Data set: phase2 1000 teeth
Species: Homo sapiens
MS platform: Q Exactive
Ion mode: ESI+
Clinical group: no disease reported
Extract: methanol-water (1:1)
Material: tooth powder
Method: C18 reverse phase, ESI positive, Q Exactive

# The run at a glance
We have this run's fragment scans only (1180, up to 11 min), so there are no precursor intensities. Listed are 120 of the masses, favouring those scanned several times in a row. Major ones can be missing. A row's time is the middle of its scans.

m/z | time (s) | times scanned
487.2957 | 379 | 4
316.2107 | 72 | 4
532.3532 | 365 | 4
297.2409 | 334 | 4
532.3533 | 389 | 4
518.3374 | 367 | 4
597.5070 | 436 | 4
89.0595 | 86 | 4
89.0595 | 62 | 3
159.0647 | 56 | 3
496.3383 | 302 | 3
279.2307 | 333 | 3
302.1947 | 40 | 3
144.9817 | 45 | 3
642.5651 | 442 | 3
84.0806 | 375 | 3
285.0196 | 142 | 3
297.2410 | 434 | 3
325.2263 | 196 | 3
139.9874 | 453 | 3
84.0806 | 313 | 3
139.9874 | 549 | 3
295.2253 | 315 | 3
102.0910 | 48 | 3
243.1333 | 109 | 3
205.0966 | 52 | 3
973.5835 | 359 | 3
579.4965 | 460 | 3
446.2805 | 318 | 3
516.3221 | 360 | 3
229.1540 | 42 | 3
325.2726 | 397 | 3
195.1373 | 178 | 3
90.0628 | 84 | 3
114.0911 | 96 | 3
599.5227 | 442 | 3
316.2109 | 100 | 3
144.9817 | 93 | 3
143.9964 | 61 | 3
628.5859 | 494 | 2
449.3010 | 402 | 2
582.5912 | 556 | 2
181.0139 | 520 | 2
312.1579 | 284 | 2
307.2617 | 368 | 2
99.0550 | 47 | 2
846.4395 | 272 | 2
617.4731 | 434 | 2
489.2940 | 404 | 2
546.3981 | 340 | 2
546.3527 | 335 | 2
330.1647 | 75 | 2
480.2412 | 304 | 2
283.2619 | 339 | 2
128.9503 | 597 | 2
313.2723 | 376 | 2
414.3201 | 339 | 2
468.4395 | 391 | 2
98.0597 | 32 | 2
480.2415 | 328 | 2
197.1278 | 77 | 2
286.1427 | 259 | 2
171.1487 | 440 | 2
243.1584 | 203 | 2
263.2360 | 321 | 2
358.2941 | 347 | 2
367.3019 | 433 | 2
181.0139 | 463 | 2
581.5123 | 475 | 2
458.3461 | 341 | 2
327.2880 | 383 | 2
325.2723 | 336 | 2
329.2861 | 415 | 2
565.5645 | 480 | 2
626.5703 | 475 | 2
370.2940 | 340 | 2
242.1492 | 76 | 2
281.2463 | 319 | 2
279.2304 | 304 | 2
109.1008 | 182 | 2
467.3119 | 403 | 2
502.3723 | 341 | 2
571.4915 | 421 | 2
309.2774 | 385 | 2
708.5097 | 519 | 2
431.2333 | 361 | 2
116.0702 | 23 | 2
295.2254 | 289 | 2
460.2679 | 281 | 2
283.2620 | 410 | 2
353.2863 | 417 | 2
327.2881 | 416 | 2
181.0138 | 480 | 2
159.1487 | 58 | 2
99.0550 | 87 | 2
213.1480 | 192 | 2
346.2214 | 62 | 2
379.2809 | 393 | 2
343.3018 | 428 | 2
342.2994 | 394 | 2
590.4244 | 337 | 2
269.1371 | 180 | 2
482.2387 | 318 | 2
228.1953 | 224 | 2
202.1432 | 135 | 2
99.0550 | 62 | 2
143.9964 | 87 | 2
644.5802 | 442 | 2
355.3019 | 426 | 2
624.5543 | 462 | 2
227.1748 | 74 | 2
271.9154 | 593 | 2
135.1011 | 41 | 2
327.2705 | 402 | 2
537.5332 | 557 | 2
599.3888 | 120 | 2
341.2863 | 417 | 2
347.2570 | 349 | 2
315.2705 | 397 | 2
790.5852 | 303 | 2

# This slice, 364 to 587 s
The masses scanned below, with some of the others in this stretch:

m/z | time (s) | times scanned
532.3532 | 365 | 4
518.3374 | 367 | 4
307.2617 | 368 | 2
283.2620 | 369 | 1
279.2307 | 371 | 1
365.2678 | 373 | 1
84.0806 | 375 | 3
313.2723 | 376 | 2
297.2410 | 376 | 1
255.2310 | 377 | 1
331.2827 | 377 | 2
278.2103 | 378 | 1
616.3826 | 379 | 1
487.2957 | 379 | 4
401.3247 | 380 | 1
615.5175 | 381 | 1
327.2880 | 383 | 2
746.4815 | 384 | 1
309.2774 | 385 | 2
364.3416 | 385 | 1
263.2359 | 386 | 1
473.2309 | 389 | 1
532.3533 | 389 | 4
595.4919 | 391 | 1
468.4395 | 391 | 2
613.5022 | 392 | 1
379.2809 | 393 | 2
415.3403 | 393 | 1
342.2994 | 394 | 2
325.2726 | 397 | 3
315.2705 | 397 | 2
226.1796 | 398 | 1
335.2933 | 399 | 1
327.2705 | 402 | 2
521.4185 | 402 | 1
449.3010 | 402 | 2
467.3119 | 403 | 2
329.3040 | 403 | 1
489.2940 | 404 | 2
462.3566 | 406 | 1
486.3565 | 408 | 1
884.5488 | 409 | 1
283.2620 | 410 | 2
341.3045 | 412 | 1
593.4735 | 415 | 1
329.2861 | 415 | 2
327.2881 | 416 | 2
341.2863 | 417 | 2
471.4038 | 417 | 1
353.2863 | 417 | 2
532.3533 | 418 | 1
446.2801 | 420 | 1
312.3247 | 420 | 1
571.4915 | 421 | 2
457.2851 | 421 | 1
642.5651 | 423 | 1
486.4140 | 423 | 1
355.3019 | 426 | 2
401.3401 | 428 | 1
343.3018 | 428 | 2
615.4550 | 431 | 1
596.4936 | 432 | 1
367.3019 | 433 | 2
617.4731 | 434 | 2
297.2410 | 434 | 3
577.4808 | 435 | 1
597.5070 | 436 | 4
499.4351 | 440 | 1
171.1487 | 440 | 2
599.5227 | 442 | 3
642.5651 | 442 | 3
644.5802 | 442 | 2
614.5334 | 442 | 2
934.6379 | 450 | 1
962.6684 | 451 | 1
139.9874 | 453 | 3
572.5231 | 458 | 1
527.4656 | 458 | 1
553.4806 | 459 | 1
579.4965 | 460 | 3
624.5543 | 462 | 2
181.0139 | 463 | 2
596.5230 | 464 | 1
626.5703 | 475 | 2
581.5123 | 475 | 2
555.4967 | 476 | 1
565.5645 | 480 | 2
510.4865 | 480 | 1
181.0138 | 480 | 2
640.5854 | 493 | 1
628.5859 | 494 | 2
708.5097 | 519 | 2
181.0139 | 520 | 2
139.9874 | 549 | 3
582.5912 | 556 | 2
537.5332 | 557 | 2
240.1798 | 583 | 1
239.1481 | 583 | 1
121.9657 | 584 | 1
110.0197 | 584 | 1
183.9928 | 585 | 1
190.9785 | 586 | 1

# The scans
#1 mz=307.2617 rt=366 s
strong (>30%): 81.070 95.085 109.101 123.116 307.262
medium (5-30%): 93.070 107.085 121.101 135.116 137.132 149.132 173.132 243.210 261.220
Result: The ion is C20H35O2+. Class: Fatty Acyls.
Annotated peaks: 307.262 C20H35O2+ (precursor); 261.220 C18H29O+ (loss of C2H6O); 243.210 C18H27+; 149.132 C11H17+; 137.132 C10H17+; 135.116 C10H15+; 123.116 C9H15+; 121.101 C9H13+; 109.101 C8H13+; 107.085 C8H11+; 95.085 C7H11+; 93.070 C7H9+; 81.070 C6H9+

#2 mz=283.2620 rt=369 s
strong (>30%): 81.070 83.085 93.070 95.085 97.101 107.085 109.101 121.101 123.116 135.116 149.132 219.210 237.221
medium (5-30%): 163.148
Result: Level 3: C18H34O2 | [M+H]+ | FA 18:1 or isomer. Compound class: fatty acid.
Annotated peaks: 219.210 C16H27+; 149.132 C11H17+; 135.116 C10H15+; 123.116 C9H15+; 121.101 C9H13+; 109.101 C8H13+; 107.085 C8H11+; 97.101 C7H13+; 95.085 C7H11+; 93.070 C7H9+; 83.085 C6H11+; 81.070 C6H9+

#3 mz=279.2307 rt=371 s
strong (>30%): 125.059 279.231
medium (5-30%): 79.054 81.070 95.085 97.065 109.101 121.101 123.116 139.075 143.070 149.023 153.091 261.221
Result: Ion formula probably C18H31O2+.
Annotated peaks: 279.231 C18H31O2+ (precursor); 261.221 C18H29O+ (loss of H2O); 153.091 C9H13O2+; 139.075 C8H11O2+; 125.059 C7H9O2+; 123.116 C9H15+; 121.101 C9H13+; 109.101 C8H13+; 97.065 C6H9O+; 95.085 C7H11+; 81.070 C6H9+; 79.054 C6H7+

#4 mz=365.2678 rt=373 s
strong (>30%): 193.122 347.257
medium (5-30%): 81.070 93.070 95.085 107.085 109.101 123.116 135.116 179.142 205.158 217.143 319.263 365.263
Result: The ion is C22H37O4+.
Annotated peaks: 365.263 C22H37O4+ (precursor); 347.257 C22H35O3+ (loss of H2O); 319.263 C21H35O2+ (loss of CH2O2); 217.143 C11H21O4+; 205.158 C14H21O+; 193.122 C12H17O2+; 179.142 C12H19O+; 135.116 C10H15+; 123.116 C9H15+; 109.101 C8H13+; 107.085 C8H11+; 95.085 C7H11+; 93.070 C7H9+; 81.070 C6H9+

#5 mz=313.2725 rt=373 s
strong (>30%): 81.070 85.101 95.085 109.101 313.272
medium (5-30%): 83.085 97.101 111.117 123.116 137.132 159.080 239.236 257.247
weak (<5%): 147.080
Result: The ion is C19H37O3+. Class: Glycerolipids.
Annotated peaks: 313.272 C19H37O3+ (precursor); 257.247 C16H33O2+ (loss of C3H4O); 239.236 C16H31O+ (loss of C3H6O2); 137.132 C10H17+; 123.116 C9H15+; 111.117 C8H15+; 109.101 C8H13+; 97.101 C7H13+; 95.085 C7H11+; 85.101 C6H13+; 83.085 C6H11+; 81.070 C6H9+

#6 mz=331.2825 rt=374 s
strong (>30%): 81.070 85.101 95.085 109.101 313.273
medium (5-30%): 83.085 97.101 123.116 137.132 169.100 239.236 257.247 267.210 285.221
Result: Probably MG 16:0, C19H38O4, as [M+H]+.
Annotated peaks: 313.273 C19H37O3+ (loss of H2O); 257.247 C16H33O2+ (loss of C3H6O2); 239.236 C16H31O+ (loss of C3H8O3); 137.132 C10H17+; 123.116 C9H15+; 109.101 C8H13+; 97.101 C7H13+; 95.085 C7H11+; 85.101 C6H13+; 83.085 C6H11+; 81.070 C6H9+

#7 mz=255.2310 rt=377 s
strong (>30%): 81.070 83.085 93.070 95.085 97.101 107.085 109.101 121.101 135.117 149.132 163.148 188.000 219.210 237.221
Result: The ion is C16H31O2+. Class: Fatty Acyls.
Annotated peaks: 237.221 C16H29O+ (loss of H2O); 219.210 C16H27+ (loss of 2 H2O); 135.117 C10H15+; 121.101 C9H13+; 109.101 C8H13+; 107.085 C8H11+; 97.101 C7H13+; 95.085 C7H11+; 93.070 C7H9+; 83.085 C6H11+; 81.070 C6H9+

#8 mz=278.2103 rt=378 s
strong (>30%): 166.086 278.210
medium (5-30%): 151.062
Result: 2-Ethylhexyl 4-(dimethylamino)benzoate, CCCCC(CC)COC(=O)c1ccc(N(C)C)cc1; C17H27NO2, [M+H]+. No standard was run.
Candidates for C17H27NO2 [M+H]+, with the chance of each: 2-Ethylhexyl 4-(dimethylamino)benzoate, CCCCC(CC)COC(=O)c1ccc(N(C)C)cc1 (0.93); none of these (0.07)
Annotated peaks: 278.210 C17H28NO2+ (precursor); 166.086 C9H12NO2+ (*OC(=O)c1ccc(N(C)C)cc1); 151.062 C8H9NO2+•

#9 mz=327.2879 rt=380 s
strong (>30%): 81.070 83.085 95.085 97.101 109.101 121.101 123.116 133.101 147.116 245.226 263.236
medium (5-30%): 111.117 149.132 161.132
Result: The ion is C20H39O3+. Class: Fatty Acyls.
Annotated peaks: 263.236 C18H31O+; 245.226 C18H29+; 161.132 C12H17+; 149.132 C11H17+; 147.116 C11H15+; 133.101 C10H13+; 123.116 C9H15+; 121.101 C9H13+; 111.117 C8H15+; 109.101 C8H13+; 97.101 C7H13+; 95.085 C7H11+; 83.085 C6H11+; 81.070 C6H9+

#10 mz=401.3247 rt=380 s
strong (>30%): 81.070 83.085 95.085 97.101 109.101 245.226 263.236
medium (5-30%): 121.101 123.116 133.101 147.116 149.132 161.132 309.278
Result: Ion C23H45O5+; neutral C22H40O4, RDBE 3; structure open.
Annotated peaks: 309.278 C20H37O2+ (loss of C3H8O3); 161.132 C12H17+; 149.132 C11H17+; 147.116 C11H15+; 133.101 C10H13+; 123.116 C9H15+; 121.101 C9H13+; 109.101 C8H13+; 97.101 C7H13+; 95.085 C7H11+; 83.085 C6H11+; 81.070 C6H9+

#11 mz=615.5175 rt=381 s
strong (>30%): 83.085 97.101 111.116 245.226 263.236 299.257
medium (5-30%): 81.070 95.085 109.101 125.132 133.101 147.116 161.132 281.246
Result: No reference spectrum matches. Candidate ion formulas, none certain: C36H71O7+, score 0.88. If right, neutral C36H70O7, [M+H]+. Under C36H71O7+: assigned ions: 299.257 C18H35O3+, 281.246 C18H33O2+, 263.236 C18H31O+, 245.226 C18H29+, 161.132 C12H17+, 147.116 C11H15+, 133.101 C10H13+, 125.132 C9H17+, 111.116 C8H15+, 109.101 C8H13+, 97.101 C7H13+, 95.085 C7H11+, 83.085 C6H11+, 81.070 C6H9+.

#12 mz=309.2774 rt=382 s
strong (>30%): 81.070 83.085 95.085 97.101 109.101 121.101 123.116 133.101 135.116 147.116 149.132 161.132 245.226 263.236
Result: The ion is C20H37O2+. Class: Fatty Acyls.
Annotated peaks: 263.236 C18H31O+ (loss of C2H6O); 245.226 C18H29+; 161.132 C12H17+; 149.132 C11H17+; 147.116 C11H15+; 135.116 C10H15+; 133.101 C10H13+; 123.116 C9H15+; 121.101 C9H13+; 109.101 C8H13+; 97.101 C7H13+; 95.085 C7H11+; 83.085 C6H11+; 81.070 C6H9+

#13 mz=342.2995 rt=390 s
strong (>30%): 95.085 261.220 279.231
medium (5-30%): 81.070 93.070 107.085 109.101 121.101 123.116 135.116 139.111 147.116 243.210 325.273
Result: A weak lead: FA 18:2;O ethyl ester, C20H36O3, [M+NH4]+.
Annotated peaks: 325.273 C20H37O3+ (loss of NH3); 279.231 C18H31O2+; 261.220 C18H29O+; 243.210 C18H27+; 147.116 C11H15+; 139.111 C9H15O+; 135.116 C10H15+; 123.116 C9H15+; 121.101 C9H13+; 109.101 C8H13+; 107.085 C8H11+; 95.085 C7H11+; 93.070 C7H9+; 81.070 C6H9+

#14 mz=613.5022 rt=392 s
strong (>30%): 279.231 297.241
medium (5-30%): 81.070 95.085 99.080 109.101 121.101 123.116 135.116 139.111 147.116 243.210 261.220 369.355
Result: Ion C36H69O7+, likely [M+H]+ of C36H68O7; structure open. This ion alone may not settle the call.
Annotated peaks: 297.241 C18H33O3+; 279.231 C18H31O2+; 261.220 C18H29O+; 243.210 C18H27+; 147.116 C11H15+; 139.111 C9H15O+; 135.116 C10H15+; 123.116 C9H15+; 121.101 C9H13+; 109.101 C8H13+; 99.080 C6H11O+; 95.085 C7H11+; 81.070 C6H9+

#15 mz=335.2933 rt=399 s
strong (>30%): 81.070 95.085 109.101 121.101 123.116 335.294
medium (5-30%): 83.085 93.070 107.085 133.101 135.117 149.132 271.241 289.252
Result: The ion is C22H39O2+.
Annotated peaks: 335.294 C22H39O2+ (precursor); 289.252 C20H33O+ (loss of C2H6O); 271.241 C20H31+; 149.132 C11H17+; 135.117 C10H15+; 133.101 C10H13+; 123.116 C9H15+; 121.101 C9H13+; 109.101 C8H13+; 107.085 C8H11+; 95.085 C7H11+; 93.070 C7H9+; 83.085 C6H11+; 81.070 C6H9+

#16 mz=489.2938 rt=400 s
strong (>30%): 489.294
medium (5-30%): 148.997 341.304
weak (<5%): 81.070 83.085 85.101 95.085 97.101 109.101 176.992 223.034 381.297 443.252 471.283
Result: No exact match. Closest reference: LPA 18:0 ([M+Na]+ 461.2639), shifted by +28.0313 (+C2H4). 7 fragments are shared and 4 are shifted. So [M+Na]+ of C23H47O7P. Suggests C2H4 more (chain two carbons longer, or two methyls). The formula is firmer than the structure.
Annotated peaks: 489.294 C23H47NaO7P+ (precursor); 471.283 C23H45NaO6P+ (loss of H2O); 443.252 C21H41NaO6P+ (loss of C2H6O); 381.297 C21H42NaO4+; 341.304 C21H41O3+; 223.034 C5H13NaO6P+; 176.992 C3H7NaO5P+; 148.997 C2H7NaO4P+; 109.101 C8H13+; 97.101 C7H13+; 95.085 C7H11+; 85.101 C6H13+

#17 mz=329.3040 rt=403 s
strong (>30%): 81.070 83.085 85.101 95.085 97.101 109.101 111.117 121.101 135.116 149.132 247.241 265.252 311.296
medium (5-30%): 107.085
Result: Ion C20H41O3+, likely [M+H]+ of C20H40O3; structure open. Class: Fatty Acyls.
Candidates for C20H40O3 [M+H]+, with the chance of each: ethyl 12-hydroxyoctadecanoate, CCCCCCC(O)CCCCCCCCCCC(=O)OCC (0.06); ethyl 10-hydroxyoctadecanoate, CCCCCCCCC(O)CCCCCCCCC(=O)OCC (0.06); ethyl 9-hydroxyoctadecanoate, CCCCCCCCCC(O)CCCCCCCC(=O)OCC (0.04); ethyl 7-hydroxyoctadecanoate, CCCCCCCCCCCC(O)CCCCCC(=O)OCC (0.03); none of these (0.81)
Annotated peaks: 265.252 C18H33O+; 247.241 C18H31+; 149.132 C11H17+; 135.116 C10H15+; 121.101 C9H13+; 111.117 C8H15+; 109.101 C8H13+; 107.085 C8H11+; 97.101 C7H13+; 95.085 C7H11+; 85.101 C6H13+; 83.085 C6H11+; 81.070 C6H9+

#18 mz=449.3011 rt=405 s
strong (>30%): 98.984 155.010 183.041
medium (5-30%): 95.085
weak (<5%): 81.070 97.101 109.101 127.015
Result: The ion is C23H46O6P+. This ion alone may not settle the call.
Annotated peaks: 183.041 C5H12O5P+; 155.010 C3H8O5P+; 98.984 H4O4P+; 95.085 C7H11+

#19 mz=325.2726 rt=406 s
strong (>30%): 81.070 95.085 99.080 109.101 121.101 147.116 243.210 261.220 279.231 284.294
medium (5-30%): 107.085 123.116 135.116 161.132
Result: This mass peaks at the same time as that of scan 13, and together they fit one molecule, C20H36O3, as [M+NH4]+ there and [M+H]+ here. So this ion is probably C20H37O3+.
Annotated peaks: 279.231 C18H31O2+ (loss of C2H6O); 261.220 C18H29O+; 243.210 C18H27+; 161.132 C12H17+; 147.116 C11H15+; 135.116 C10H15+; 123.116 C9H15+; 121.101 C9H13+; 109.101 C8H13+; 107.085 C8H11+; 99.080 C6H11O+; 95.085 C7H11+; 81.070 C6H9+

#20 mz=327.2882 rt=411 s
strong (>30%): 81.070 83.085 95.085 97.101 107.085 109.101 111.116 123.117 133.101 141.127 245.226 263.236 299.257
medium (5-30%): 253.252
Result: Level 3: related to FA 18:2 ethyl ester, with +H2O (+18.0106 Da). 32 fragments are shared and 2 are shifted. That gives C20H39O3+. Likely change: water added: a hydrated form, or a less dehydrated ion of the same compound. Treat the relationship as a lead only.
Annotated peaks: 263.236 C18H31O+; 245.226 C18H29+; 141.127 C9H17O+; 133.101 C10H13+; 123.117 C9H15+; 111.116 C8H15+; 109.101 C8H13+; 107.085 C8H11+; 97.101 C7H13+; 95.085 C7H11+; 83.085 C6H11+; 81.070 C6H9+

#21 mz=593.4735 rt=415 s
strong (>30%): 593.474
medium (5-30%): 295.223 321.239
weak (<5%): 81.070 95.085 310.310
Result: Ion C34H66NaO6+, likely [M+Na]+ of C34H66O6; structure open. Class: Fatty Acyls.
Annotated peaks: 593.474 C34H66NaO6+ (precursor); 321.239 C18H34NaO3+; 295.223 C16H32NaO3+

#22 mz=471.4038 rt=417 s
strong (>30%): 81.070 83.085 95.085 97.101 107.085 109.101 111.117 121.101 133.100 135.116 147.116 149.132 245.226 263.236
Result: Ion formula probably C28H55O5+.
Annotated peaks: 245.226 C18H29+; 149.132 C11H17+; 147.116 C11H15+; 135.116 C10H15+; 133.100 C10H13+; 121.101 C9H13+; 111.117 C8H15+; 109.101 C8H13+; 107.085 C8H11+; 97.101 C7H13+; 95.085 C7H11+; 83.085 C6H11+; 81.070 C6H9+

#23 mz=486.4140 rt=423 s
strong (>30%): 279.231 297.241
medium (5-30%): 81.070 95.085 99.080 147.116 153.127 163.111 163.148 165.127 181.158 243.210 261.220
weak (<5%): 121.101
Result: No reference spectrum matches. Candidate ion formulas, none certain: C28H56NO5+, score 0.67. Under C28H56NO5+: assigned product ions: 297.241 C18H33O3+, 261.220 C18H29O+, 243.210 C18H27+, 181.158 C12H21O+, 165.127 C11H17O+, 163.148 C12H19+, 163.111 C11H15O+, 153.127 C10H17O+, 147.116 C11H15+, 121.101 C9H13+, 99.080 C6H11O+, 95.085 C7H11+, 81.070 C6H9+.

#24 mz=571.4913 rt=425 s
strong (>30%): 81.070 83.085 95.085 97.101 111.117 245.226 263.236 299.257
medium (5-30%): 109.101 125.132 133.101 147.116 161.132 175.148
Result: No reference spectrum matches. Candidate ion formulas, none certain: C34H67O6+, score 0.89. If right, neutral C34H66O6, [M+H]+. Under C34H67O6+: fragment formulas: 299.257 C18H35O3+, 263.236 C18H31O+, 245.226 C18H29+, 175.148 C13H19+, 161.132 C12H17+, 147.116 C11H15+, 133.101 C10H13+, 125.132 C9H17+, 111.117 C8H15+, 109.101 C8H13+, 97.101 C7H13+, 95.085 C7H11+, 83.085 C6H11+, 81.070 C6H9+.

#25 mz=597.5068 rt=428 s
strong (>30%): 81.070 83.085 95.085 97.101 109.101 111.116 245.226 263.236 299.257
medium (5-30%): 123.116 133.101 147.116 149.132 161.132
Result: The ion is C36H69O6+. Class: Fatty Acyls.
Annotated peaks: 299.257 C18H35O3+; 263.236 C18H31O+; 245.226 C18H29+; 161.132 C12H17+; 149.132 C11H17+; 147.116 C11H15+; 133.101 C10H13+; 123.116 C9H15+; 111.116 C8H15+; 109.101 C8H13+; 97.101 C7H13+; 95.085 C7H11+; 83.085 C6H11+; 81.070 C6H9+

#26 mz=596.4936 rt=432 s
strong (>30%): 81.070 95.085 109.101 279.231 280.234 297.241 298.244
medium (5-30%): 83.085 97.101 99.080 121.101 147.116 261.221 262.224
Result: Ion formula probably C36H67O6+. What was isolated is the M+1 isotope of that ion.

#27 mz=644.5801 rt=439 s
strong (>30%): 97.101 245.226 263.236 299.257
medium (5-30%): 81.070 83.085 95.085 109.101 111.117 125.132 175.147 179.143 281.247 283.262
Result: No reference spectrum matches. Candidate ion formulas, none certain: C38H78NO6+, score 0.89. If right, neutral C38H74O6, [M+NH4]+. Under C38H78NO6+: fragment formulas: 299.257 C18H35O3+, 283.262 C18H35O2+, 281.247 C18H33O2+, 263.236 C18H31O+, 245.226 C18H29+, 179.143 C12H19O+, 175.147 C13H19+, 125.132 C9H17+, 111.117 C8H15+, 109.101 C8H13+, 97.101 C7H13+, 95.085 C7H11+, 83.085 C6H11+, 81.070 C6H9+.

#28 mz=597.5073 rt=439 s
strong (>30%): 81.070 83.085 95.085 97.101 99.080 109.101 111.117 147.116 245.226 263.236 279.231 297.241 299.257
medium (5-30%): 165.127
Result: The ion is C36H69O6+.
Annotated peaks: 299.257 C18H35O3+; 297.241 C18H33O3+; 279.231 C18H31O2+; 263.236 C18H31O+; 245.226 C18H29+; 165.127 C11H17O+; 147.116 C11H15+; 111.117 C8H15+; 109.101 C8H13+; 99.080 C6H11O+; 97.101 C7H13+; 95.085 C7H11+; 83.085 C6H11+; 81.070 C6H9+

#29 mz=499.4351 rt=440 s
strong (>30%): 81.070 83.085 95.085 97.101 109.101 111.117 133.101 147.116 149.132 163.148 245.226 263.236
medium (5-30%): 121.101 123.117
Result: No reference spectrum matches. Candidate ion formulas, none certain: C30H59O5+, score 0.78. If right, neutral C30H58O5, [M+H]+. Under C30H59O5+: assigned ions: 263.236 C18H31O+, 245.226 C18H29+, 163.148 C12H19+, 149.132 C11H17+, 147.116 C11H15+, 133.101 C10H13+, 123.117 C9H15+, 121.101 C9H13+, 111.117 C8H15+, 109.101 C8H13+, 97.101 C7H13+, 95.085 C7H11+, 83.085 C6H11+, 81.070 C6H9+.

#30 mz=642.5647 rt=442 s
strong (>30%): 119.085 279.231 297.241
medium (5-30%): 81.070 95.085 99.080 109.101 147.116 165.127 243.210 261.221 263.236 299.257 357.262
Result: Ion formula probably C38H76NO6+.
Annotated peaks: 357.262 C20H37O5+; 299.257 C18H35O3+; 297.241 C18H33O3+; 279.231 C18H31O2+; 263.236 C18H31O+; 261.221 C18H29O+; 243.210 C18H27+; 165.127 C11H17O+; 147.116 C11H15+; 119.085 C9H11+; 109.101 C8H13+; 99.080 C6H11O+; 95.085 C7H11+; 81.070 C6H9+

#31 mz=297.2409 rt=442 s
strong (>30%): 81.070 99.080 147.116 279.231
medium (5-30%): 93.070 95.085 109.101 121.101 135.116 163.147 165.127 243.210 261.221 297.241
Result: The ion is C18H33O3+.
Annotated peaks: 297.241 C18H33O3+ (precursor); 279.231 C18H31O2+ (loss of H2O); 261.221 C18H29O+ (loss of 2 H2O); 243.210 C18H27+ (loss of 3 H2O); 165.127 C11H17O+; 163.147 C12H19+; 147.116 C11H15+; 135.116 C10H15+; 121.101 C9H13+; 109.101 C8H13+; 99.080 C6H11O+; 95.085 C7H11+; 93.070 C7H9+; 81.070 C6H9+

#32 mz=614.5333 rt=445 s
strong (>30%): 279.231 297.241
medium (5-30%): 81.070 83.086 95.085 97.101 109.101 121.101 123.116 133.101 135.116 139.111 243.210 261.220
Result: Ion C36H72NO6+, likely [M+NH4]+ of C36H68O6; structure open.
Annotated peaks: 297.241 C18H33O3+; 279.231 C18H31O2+; 261.220 C18H29O+; 243.210 C18H27+; 139.111 C9H15O+; 135.116 C10H15+; 133.101 C10H13+; 123.116 C9H15+; 121.101 C9H13+; 109.101 C8H13+; 97.101 C7H13+; 95.085 C7H11+; 83.086 C6H11+; 81.070 C6H9+

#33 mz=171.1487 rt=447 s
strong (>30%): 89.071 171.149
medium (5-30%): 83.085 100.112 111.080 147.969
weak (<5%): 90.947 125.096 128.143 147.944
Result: Ion C9H19N2O+, likely [M+H]+ of C9H18N2O; structure open.
Candidates for C9H18N2O [M+H]+, with the chance of each: 1-Cyclohexyl-3-ethylurea, CCNC(=O)NC1CCCCC1 (0.24); 2-amino-N-cyclohexylpropanamide, CC(N)C(=O)NC1CCCCC1 (0.07); none of these (0.69)
Annotated peaks: 171.149 C9H19N2O+ (precursor); 111.080 C7H11O+ (loss of C2H8N2); 100.112 C6H14N+ (loss of C3H5NO); 89.071 C3H9N2O+ (loss of C6H10); 83.085 C6H11+ (loss of C3H8N2O)

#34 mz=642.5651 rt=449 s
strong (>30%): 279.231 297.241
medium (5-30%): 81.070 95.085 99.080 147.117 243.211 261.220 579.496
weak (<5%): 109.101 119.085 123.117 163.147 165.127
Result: Ion formula probably C38H76NO6+.
Annotated peaks: 579.496 C36H67O5+; 297.241 C18H33O3+; 279.231 C18H31O2+; 261.220 C18H29O+; 243.211 C18H27+; 165.127 C11H17O+; 163.147 C12H19+; 147.117 C11H15+; 123.117 C9H15+; 119.085 C9H11+; 109.101 C8H13+; 99.080 C6H11O+; 95.085 C7H11+; 81.070 C6H9+

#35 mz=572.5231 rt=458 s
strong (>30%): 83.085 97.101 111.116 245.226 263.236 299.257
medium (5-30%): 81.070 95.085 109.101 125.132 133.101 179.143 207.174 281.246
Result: Ion C34H70NO5+, likely [M+NH4]+ of C34H66O5; structure open. Class: Fatty Acyls.
Annotated peaks: 299.257 C18H35O3+; 281.246 C18H33O2+; 263.236 C18H31O+; 245.226 C18H29+; 207.174 C14H23O+; 179.143 C12H19O+; 133.101 C10H13+; 125.132 C9H17+; 111.116 C8H15+; 109.101 C8H13+; 97.101 C7H13+; 95.085 C7H11+; 83.085 C6H11+; 81.070 C6H9+

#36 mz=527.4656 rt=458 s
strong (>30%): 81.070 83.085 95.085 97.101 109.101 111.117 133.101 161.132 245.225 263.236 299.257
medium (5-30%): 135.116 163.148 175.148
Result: Ion formula probably C32H63O5+.
Annotated peaks: 299.257 C18H35O3+; 263.236 C18H31O+; 245.225 C18H29+; 175.148 C13H19+; 163.148 C12H19+; 161.132 C12H17+; 135.116 C10H15+; 133.101 C10H13+; 111.117 C8H15+; 109.101 C8H13+; 97.101 C7H13+; 95.085 C7H11+; 83.085 C6H11+; 81.070 C6H9+

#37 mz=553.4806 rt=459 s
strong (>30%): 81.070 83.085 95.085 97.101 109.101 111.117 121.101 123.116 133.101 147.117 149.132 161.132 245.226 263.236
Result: Ion formula probably C34H65O5+.
Annotated peaks: 263.236 C18H31O+; 245.226 C18H29+; 161.132 C12H17+; 149.132 C11H17+; 147.117 C11H15+; 133.101 C10H13+; 123.116 C9H15+; 121.101 C9H13+; 111.117 C8H15+; 109.101 C8H13+; 97.101 C7H13+; 95.085 C7H11+; 83.085 C6H11+; 81.070 C6H9+

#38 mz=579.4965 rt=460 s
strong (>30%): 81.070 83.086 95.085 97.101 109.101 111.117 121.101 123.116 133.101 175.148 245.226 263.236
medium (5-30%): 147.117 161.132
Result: Ion formula probably C36H67O5+.
Annotated peaks: 263.236 C18H31O+; 245.226 C18H29+; 175.148 C13H19+; 161.132 C12H17+; 147.117 C11H15+; 133.101 C10H13+; 123.116 C9H15+; 121.101 C9H13+; 111.117 C8H15+; 109.101 C8H13+; 97.101 C7H13+; 95.085 C7H11+; 83.086 C6H11+; 81.070 C6H9+

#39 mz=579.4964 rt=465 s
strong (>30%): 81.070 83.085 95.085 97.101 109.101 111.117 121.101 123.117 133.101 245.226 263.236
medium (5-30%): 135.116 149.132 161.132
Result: Ion formula probably C36H67O5+.
Annotated peaks: 263.236 C18H31O+; 245.226 C18H29+; 161.132 C12H17+; 149.132 C11H17+; 135.116 C10H15+; 133.101 C10H13+; 123.117 C9H15+; 121.101 C9H13+; 111.117 C8H15+; 109.101 C8H13+; 97.101 C7H13+; 95.085 C7H11+; 83.085 C6H11+; 81.070 C6H9+

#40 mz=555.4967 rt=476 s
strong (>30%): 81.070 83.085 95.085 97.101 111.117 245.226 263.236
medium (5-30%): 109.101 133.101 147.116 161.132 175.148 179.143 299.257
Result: Ion C34H67O5+, likely [M+H]+ of C34H66O5; structure open.
Annotated peaks: 299.257 C18H35O3+; 263.236 C18H31O+; 245.226 C18H29+; 179.143 C12H19O+; 175.148 C13H19+; 161.132 C12H17+; 147.116 C11H15+; 133.101 C10H13+; 111.117 C8H15+; 109.101 C8H13+; 97.101 C7H13+; 95.085 C7H11+; 83.085 C6H11+; 81.070 C6H9+

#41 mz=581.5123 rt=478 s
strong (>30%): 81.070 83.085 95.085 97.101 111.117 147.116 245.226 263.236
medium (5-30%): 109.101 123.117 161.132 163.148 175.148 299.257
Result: Ion formula probably C36H69O5+.
Annotated peaks: 299.257 C18H35O3+; 263.236 C18H31O+; 245.226 C18H29+; 175.148 C13H19+; 163.148 C12H19+; 161.132 C12H17+; 147.116 C11H15+; 123.117 C9H15+; 111.117 C8H15+; 109.101 C8H13+; 97.101 C7H13+; 95.085 C7H11+; 83.085 C6H11+; 81.070 C6H9+

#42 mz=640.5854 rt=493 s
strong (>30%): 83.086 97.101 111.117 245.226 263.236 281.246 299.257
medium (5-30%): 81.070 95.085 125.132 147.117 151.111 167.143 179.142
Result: Ion formula probably C39H78NO5+.
Annotated peaks: 299.257 C18H35O3+; 281.246 C18H33O2+; 263.236 C18H31O+; 245.226 C18H29+; 179.142 C12H19O+; 167.143 C11H19O+; 151.111 C10H15O+; 147.117 C11H15+; 125.132 C9H17+; 111.117 C8H15+; 97.101 C7H13+; 95.085 C7H11+; 83.086 C6H11+; 81.070 C6H9+

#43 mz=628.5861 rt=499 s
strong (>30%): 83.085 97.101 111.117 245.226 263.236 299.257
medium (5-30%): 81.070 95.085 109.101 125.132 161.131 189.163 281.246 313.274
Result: Ion C38H78NO5+, likely [M+NH4]+ of C38H74O5; structure open. Class: Fatty Acyls. A better scan would help confirm this.
Candidates for C38H74O5 [M+NH4]+, with the chance of each: (18-ethoxy-18-oxooctadecan-7-yl) 12-hydroxyoctadecanoate, CCCCCCC(O)CCCCCCCCCCC(=O)OC(CCCCCC)CCCCCCCCCCC(=O)OCC (0.08); (18-methoxy-18-oxooctadecan-7-yl) 12-methoxyoctadecanoate, CCCCCCC(CCCCCCCCCCC(=O)OC(CCCCCC)CCCCCCCCCCC(=O)OC)OC (0.04); none of these (0.88)
Annotated peaks: 313.274 C19H37O3+; 299.257 C18H35O3+; 281.246 C18H33O2+; 263.236 C18H31O+; 245.226 C18H29+; 189.163 C14H21+; 161.131 C12H17+; 125.132 C9H17+; 111.117 C8H15+; 109.101 C8H13+; 97.101 C7H13+; 95.085 C7H11+; 83.085 C6H11+; 81.070 C6H9+

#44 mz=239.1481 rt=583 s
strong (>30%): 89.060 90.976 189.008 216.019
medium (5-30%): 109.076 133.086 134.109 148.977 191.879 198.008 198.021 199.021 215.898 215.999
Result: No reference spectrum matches. No formula scored well. Fragments with one fitting formula: 133.086 C6H13O3+, 109.076 C6H9N2+, 89.060 C4H9O2+. Commonly read as 133.086 (polyethylene glycol unit), 89.060 (polyethylene glycol unit), though other structures fit.

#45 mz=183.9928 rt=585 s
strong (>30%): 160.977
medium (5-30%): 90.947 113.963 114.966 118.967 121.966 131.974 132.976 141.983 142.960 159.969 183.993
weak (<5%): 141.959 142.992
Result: Likely inorganic or metal-containing ion.

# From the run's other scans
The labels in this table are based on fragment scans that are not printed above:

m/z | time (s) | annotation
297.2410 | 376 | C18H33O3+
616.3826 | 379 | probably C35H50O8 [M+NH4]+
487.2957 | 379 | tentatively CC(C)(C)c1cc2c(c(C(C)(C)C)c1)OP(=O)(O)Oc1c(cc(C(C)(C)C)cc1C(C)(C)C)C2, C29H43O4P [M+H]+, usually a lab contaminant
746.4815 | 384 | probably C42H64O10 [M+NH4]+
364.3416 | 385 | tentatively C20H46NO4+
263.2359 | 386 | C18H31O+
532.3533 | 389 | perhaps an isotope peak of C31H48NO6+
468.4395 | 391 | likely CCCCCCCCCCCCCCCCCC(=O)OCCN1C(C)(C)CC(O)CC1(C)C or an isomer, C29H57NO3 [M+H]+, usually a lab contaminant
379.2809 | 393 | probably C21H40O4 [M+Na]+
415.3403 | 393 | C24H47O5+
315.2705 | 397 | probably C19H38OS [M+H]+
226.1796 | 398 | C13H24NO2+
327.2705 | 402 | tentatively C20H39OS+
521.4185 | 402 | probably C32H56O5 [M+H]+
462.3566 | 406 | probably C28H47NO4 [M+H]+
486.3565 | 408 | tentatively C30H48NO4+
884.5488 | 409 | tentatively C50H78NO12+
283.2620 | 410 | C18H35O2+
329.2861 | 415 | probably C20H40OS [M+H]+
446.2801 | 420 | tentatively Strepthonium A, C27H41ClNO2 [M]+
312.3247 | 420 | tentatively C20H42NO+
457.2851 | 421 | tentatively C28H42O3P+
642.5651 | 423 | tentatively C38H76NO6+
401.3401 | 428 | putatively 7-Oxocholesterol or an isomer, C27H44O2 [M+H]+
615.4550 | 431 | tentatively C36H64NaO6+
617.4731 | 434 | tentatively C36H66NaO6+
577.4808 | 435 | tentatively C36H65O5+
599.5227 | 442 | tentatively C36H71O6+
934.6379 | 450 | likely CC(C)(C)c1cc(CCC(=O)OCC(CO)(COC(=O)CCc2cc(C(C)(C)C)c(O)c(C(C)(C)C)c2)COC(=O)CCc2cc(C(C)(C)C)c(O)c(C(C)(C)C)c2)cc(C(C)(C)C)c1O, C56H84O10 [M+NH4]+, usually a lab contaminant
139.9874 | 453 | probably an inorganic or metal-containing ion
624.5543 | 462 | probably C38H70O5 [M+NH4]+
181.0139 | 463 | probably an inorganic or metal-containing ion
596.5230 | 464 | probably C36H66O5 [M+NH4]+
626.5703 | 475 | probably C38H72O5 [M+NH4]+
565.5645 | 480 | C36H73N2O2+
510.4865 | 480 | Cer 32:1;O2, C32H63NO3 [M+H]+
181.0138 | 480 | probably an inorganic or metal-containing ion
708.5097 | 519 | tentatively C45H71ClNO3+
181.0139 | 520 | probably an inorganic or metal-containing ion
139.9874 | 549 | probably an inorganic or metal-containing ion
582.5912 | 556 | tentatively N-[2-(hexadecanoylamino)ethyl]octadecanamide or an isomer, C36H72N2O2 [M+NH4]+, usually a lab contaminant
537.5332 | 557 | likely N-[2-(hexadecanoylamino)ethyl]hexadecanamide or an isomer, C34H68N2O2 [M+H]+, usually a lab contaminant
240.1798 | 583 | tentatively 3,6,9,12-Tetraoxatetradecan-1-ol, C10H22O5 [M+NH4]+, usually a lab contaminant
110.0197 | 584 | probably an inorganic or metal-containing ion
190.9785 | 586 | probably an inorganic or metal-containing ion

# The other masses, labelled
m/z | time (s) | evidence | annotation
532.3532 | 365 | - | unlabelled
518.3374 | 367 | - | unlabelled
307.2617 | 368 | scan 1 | C20H35O2+
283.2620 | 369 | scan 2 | tentatively FA 18:1 or an isomer, C18H34O2 [M+H]+
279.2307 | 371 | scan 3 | tentatively C18H31O2+
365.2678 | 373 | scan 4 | C22H37O4+
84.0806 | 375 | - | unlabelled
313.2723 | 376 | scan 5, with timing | probably [M+H-H2O]+ of the molecule that gives 331.2827 (likely MG 16:0)
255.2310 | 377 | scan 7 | C16H31O2+
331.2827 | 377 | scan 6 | likely MG 16:0, C19H38O4 [M+H]+
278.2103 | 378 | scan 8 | 2-Ethylhexyl 4-(dimethylamino)benzoate, C17H27NO2 [M+H]+
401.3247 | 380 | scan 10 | C23H45O5+
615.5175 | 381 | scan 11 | unlabelled
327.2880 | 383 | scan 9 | C20H39O3+
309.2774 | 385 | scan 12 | C20H37O2+
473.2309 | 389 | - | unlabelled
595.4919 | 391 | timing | probably [M+H-H2O]+ of the molecule that gives 613.5022 (C36H68O7)
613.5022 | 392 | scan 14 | probably C36H68O7 [M+H]+
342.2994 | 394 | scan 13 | tentatively FA 18:2;O ethyl ester, C20H36O3 [M+NH4]+
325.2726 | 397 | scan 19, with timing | probably [M+H]+ of the molecule that gives 342.2994 (tentatively FA 18:2;O ethyl ester)
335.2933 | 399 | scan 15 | C22H39O2+
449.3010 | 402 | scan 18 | probably C23H46O6P+
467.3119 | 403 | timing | probably [M+H]+ of the molecule that gives 489.2940 (C23H47O7P)
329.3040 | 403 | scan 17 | probably C20H40O3 [M+H]+
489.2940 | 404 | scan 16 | probably C23H47O7P [M+Na]+
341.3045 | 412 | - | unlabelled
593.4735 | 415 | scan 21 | probably C34H66O6 [M+Na]+
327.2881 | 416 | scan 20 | C20H39O3+
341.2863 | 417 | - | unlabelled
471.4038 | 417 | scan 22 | tentatively C28H55O5+
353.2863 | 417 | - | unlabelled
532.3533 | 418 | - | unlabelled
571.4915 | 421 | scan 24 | unlabelled
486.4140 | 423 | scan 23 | unlabelled
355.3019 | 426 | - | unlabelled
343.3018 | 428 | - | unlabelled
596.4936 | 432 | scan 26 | perhaps an isotope peak of C36H67O6+
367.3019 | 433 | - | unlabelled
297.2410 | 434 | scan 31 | C18H33O3+
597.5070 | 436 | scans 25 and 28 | C36H69O6+
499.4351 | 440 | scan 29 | unlabelled
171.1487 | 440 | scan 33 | probably C9H18N2O [M+H]+
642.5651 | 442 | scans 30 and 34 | tentatively C38H76NO6+
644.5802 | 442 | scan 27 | unlabelled
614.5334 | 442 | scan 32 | probably C36H68O6 [M+NH4]+
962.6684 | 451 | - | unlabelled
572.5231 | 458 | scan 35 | probably C34H66O5 [M+NH4]+
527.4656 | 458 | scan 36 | tentatively C32H63O5+
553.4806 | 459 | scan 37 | tentatively C34H65O5+
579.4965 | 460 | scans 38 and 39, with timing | probably [M+H]+ of the molecule that gives 596.5230 (C36H66O5)
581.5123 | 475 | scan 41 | tentatively C36H69O5+
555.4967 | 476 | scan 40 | probably C34H66O5 [M+H]+
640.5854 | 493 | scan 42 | tentatively C39H78NO5+
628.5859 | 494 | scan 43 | probably C38H74O5 [M+NH4]+
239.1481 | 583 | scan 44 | unlabelled
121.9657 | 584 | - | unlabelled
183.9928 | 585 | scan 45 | probably an inorganic or metal-containing ion

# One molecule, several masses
- At 377 s, 2 masses probably come from one molecule, likely MG 16:0 (C19H38O4): 331.2827 [M+H]+ and 313.2723 [M+H-H2O]+.
- At 392 s, 2 masses probably come from one molecule, C36H68O7: 613.5022 [M+H]+ and 595.4919 [M+H-H2O]+.
- At 394 s, 2 masses probably come from one molecule, tentatively FA 18:2;O ethyl ester (C20H36O3): 342.2994 [M+NH4]+ and 325.2726 [M+H]+.
- At 404 s, 2 masses probably come from one molecule, C23H47O7P: 489.2940 [M+Na]+ and 467.3119 [M+H]+.
- At 464 s, 2 masses probably come from one molecule, C36H66O5: 596.5230 [M+NH4]+ and 579.4965 [M+H]+.